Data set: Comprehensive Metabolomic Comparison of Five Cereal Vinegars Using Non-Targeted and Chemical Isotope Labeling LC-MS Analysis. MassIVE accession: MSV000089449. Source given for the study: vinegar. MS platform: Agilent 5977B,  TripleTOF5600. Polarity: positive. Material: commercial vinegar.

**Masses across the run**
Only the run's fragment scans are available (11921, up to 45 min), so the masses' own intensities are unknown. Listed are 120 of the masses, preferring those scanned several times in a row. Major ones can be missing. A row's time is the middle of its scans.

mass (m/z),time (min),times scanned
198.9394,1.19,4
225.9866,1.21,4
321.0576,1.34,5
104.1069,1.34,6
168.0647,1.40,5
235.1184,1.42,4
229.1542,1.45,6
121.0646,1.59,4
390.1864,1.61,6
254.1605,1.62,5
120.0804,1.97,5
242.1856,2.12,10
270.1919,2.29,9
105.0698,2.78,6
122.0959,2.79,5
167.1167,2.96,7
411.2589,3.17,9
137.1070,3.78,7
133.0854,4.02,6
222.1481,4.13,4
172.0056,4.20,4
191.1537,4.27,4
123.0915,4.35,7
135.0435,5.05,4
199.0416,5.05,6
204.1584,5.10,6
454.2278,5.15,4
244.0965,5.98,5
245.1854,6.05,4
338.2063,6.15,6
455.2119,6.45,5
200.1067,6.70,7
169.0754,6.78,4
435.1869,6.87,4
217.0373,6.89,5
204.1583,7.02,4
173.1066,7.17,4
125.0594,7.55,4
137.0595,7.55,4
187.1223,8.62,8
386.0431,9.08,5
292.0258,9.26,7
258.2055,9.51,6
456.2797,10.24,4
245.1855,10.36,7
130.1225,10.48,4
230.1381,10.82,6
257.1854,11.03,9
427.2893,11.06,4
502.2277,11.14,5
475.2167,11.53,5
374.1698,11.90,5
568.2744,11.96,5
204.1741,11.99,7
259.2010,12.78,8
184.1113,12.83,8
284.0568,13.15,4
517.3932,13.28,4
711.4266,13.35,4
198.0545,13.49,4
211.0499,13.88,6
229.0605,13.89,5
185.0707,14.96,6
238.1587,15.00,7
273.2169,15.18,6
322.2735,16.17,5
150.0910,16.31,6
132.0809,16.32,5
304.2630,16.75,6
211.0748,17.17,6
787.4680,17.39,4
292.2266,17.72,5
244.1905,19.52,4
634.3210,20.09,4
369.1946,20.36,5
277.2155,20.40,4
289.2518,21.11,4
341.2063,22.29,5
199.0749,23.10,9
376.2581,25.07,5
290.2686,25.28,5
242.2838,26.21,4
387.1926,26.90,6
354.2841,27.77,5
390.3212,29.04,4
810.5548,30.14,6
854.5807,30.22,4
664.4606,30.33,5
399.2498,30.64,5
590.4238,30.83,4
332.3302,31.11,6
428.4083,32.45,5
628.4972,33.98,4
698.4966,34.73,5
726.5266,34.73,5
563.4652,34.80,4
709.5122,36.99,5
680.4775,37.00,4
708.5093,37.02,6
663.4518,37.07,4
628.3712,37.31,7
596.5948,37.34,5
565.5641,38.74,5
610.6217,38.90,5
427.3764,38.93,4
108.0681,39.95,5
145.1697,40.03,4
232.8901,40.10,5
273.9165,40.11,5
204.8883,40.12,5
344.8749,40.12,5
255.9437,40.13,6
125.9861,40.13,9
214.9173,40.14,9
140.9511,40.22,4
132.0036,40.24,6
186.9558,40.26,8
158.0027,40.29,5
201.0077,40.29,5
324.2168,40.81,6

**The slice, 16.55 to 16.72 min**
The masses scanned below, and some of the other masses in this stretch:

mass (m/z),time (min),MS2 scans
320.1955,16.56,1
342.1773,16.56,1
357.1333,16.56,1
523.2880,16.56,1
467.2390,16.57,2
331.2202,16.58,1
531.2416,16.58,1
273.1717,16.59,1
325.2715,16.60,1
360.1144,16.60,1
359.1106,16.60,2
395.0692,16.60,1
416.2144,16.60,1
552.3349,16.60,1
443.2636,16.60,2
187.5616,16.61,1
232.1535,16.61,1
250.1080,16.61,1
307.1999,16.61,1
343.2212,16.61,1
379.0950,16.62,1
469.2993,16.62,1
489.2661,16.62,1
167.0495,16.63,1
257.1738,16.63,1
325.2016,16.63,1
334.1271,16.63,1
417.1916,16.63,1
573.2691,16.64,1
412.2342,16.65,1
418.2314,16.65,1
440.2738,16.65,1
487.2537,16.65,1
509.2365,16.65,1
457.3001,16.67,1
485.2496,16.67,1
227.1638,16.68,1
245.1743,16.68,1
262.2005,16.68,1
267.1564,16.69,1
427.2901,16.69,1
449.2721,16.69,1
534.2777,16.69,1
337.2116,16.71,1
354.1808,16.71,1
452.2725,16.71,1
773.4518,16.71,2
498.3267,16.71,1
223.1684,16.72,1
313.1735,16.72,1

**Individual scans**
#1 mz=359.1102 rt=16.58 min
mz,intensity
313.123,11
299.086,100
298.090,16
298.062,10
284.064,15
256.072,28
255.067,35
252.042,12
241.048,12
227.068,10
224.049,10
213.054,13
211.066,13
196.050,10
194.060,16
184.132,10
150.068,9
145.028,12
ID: Neutral losses: C5H8O4 to 227.068, C6H10O4 to 213.054.

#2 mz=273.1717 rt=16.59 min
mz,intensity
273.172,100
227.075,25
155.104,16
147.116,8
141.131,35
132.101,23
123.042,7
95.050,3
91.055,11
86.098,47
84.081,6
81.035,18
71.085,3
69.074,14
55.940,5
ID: Neutral losses: C5H8O4 to 141.131. Small ions: 95.050 C6H7O+, 84.081 C5H10N+, 71.085 C5H11+.

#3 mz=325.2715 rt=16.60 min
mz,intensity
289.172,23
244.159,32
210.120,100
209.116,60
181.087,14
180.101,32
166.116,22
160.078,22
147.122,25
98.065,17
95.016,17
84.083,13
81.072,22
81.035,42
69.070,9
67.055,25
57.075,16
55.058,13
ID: Small ions: 69.070 C5H9+, 67.055 C5H7+.

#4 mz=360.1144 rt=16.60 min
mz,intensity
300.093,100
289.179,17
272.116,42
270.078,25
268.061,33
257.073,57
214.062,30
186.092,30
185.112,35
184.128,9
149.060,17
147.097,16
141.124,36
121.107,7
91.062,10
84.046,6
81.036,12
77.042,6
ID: Neutral losses: C2H4O2 to 300.093.

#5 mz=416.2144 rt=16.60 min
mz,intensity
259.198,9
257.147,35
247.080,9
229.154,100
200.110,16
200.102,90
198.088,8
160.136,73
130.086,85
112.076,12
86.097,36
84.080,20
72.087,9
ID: Small ions: 112.076 C6H10NO+, 86.097 C5H12N+. Often a marker: 86.097 (leucine or isoleucine immonium); isomers are possible.

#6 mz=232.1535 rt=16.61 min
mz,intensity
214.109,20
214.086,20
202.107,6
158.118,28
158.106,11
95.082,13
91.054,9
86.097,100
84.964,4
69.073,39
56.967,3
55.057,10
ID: Neutral losses: C6H10O4 to 86.097. Small ions: 158.118 C8H16NO2+, 86.097 C5H12N+. Often a marker: 86.097 (leucine or isoleucine immonium); isomers are possible.

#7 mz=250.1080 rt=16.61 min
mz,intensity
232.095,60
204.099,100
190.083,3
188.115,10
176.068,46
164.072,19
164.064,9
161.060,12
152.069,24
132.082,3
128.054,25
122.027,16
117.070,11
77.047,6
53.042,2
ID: Ion formula probably C13H16NO4+. A better scan would help confirm this.

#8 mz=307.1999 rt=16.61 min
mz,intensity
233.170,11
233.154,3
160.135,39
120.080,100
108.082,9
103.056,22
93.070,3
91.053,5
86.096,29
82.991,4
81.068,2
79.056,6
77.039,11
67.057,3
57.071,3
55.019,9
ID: Ion C17H27N2O3+, likely [M+H]+ of C17H26N2O3; structure open. Likely class: Carboxylic acids and derivatives.
Candidates for C17H26N2O3 [M+H]+, with the chance of each: CCOC(=O)C(CC(C)C)NC(=O)C(N)Cc1ccccc1 (in silico) (20%); not listed (80%)

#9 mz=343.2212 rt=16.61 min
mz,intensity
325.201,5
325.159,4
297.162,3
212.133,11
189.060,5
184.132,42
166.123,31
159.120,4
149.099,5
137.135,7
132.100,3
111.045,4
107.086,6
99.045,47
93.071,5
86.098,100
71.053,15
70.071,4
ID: Small ions: 166.123 C10H16NO+, 107.086 C8H11+, 99.045 C5H7O2+.

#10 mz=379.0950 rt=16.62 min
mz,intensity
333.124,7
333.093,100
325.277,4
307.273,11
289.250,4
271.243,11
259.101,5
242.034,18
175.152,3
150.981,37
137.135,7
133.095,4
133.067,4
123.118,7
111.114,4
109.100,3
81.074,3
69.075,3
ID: Neutral losses: CH2O2 to 333.093. Formula candidates: C17H19N2O6S+ 0.67. The first would be C17H18N2O6S as [M+H]+.

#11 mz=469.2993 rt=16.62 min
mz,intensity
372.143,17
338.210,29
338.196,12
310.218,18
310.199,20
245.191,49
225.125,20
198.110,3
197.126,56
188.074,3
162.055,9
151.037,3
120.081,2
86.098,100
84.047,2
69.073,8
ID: Peaks explained: 245.191 C17H25O+, 225.125 C11H17N2O3+. Ion formula C23H41N4O6+; adduct and structure open.

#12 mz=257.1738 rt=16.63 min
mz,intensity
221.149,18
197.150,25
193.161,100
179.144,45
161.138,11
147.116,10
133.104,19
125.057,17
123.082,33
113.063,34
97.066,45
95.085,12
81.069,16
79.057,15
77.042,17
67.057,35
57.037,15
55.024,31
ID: Ion C14H25O4+, likely [M+H]+ of C14H24O4; structure open. Some main peaks are unassigned, so the spectrum may be mixed.

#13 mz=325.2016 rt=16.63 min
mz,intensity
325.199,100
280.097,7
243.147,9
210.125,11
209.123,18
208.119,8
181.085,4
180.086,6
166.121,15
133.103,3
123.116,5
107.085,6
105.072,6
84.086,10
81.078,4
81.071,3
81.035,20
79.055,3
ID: Ion formula probably C18H29O5+. This spectrum alone may not be enough to confirm it.

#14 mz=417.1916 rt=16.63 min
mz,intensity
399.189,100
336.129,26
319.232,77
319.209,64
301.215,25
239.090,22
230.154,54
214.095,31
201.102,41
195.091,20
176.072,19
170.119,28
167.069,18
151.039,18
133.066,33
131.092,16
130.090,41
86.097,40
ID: Small ions: 170.119 C9H16NO2+, 86.097 C5H12N+. Often a marker: 86.097 (leucine or isoleucine immonium); isomers are possible.

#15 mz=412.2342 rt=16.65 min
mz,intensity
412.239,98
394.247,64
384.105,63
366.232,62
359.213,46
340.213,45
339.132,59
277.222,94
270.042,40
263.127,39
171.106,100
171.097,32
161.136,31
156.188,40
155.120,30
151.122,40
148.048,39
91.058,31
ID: Neutral losses: CH2O2 to 366.232.

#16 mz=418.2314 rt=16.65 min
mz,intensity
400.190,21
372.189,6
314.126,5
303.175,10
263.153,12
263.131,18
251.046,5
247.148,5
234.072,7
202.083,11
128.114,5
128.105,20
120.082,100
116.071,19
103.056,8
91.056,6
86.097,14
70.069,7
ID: Small ions: 116.071 C5H10NO2+, 86.097 C5H12N+.

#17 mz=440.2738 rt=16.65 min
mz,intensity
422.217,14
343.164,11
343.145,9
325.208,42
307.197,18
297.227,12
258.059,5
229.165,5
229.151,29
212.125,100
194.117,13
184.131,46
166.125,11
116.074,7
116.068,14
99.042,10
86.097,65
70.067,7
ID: Ion formula probably C22H38N3O6+. A better scan would help confirm this.

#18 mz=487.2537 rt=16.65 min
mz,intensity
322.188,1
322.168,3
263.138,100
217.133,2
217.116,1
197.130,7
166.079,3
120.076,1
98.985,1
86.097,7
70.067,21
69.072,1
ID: Peaks explained: 263.138 C14H19N2O3+, 86.097 C5H12N+. Ion formula C25H35N4O6+; adduct and structure open.

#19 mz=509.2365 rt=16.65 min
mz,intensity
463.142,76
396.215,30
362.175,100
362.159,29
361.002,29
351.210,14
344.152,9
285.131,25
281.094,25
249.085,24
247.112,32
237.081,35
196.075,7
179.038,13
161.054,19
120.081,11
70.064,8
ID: Ion formula C25H34N4NaO6+; adduct and structure open. This ion alone may not settle the call.

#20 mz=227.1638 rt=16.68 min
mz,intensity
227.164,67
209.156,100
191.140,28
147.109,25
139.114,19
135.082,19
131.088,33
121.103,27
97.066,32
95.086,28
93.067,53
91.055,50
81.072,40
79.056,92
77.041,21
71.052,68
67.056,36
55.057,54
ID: Ion formula C13H23O3+; adduct and structure open. This ion alone may not settle the call. Some main peaks are unassigned, so the spectrum may be mixed.

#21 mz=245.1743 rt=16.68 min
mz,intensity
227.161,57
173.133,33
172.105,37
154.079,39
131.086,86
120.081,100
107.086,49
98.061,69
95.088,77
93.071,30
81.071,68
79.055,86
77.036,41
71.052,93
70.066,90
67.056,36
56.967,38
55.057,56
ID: Small ions: 120.081 C8H10N+, 81.071 C6H9+. Often a marker: 120.081 (phenylalanine immonium); isomers are possible.

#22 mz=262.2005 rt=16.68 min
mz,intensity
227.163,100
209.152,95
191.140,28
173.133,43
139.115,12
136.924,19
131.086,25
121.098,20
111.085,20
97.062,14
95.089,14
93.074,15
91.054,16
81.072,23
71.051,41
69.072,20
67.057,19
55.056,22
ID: Neutral losses: H2O + NH3 to 227.163. Ion formula C13H28NO4+; adduct and structure open.

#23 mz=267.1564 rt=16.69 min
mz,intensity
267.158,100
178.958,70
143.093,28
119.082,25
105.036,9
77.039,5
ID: Ion formula C13H24NaO4+; adduct and structure open. This ion alone may not settle the call.

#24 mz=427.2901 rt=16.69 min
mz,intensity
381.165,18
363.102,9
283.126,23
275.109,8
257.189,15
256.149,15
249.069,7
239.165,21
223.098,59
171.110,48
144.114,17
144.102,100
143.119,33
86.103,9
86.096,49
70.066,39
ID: Ion formula probably C21H39N4O5+.
Candidates for C21H38N4O5 [M+H]+, with the chance of each: CCOC(=O)C1CCCN1C(=O)C(CC(C)C)NC(=O)CNC(=O)C(N)C(C)CC (in silico) (21%); not listed (79%)

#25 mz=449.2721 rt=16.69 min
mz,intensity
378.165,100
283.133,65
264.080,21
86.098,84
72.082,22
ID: Ion formula probably C21H38N4NaO5+. This ion alone may not settle the call.

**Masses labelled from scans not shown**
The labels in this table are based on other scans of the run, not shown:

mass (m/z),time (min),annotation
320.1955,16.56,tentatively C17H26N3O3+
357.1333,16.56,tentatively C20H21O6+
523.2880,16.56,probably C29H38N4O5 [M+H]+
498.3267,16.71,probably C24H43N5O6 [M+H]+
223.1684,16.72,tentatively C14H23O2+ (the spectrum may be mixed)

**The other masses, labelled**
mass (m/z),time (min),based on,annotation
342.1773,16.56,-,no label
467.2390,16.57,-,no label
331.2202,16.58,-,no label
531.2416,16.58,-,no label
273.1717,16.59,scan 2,no label
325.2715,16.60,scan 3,no label
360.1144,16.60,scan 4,no label
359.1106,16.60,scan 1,no label
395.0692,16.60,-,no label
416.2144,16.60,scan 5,no label
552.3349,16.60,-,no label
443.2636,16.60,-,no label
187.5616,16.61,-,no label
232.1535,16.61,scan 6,no label
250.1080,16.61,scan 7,tentatively C13H16NO4+
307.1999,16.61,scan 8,probably C17H26N2O3 [M+H]+
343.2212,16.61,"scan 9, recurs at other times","no label (perhaps background, or a peak's tail)"
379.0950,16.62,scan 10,no label
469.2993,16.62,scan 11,probably C23H41N4O6+
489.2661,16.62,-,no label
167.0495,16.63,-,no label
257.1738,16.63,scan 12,probably C14H24O4 [M+H]+ (the spectrum may be mixed)
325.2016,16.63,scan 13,tentatively C18H29O5+
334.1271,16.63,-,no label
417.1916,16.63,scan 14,no label
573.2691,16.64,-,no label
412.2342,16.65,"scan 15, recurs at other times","no label (perhaps background, or a peak's tail)"
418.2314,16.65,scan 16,no label
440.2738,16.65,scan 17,tentatively C22H38N3O6+
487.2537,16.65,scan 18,C25H35N4O6+
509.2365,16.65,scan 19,probably C25H34N4NaO6+
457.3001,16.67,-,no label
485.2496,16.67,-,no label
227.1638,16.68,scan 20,probably C13H23O3+ (the spectrum may be mixed)
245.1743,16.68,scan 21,no label
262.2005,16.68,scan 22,probably C13H28NO4+
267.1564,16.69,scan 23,probably C13H24NaO4+
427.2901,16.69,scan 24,tentatively C21H39N4O5+
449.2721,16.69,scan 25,tentatively C21H38N4NaO5+
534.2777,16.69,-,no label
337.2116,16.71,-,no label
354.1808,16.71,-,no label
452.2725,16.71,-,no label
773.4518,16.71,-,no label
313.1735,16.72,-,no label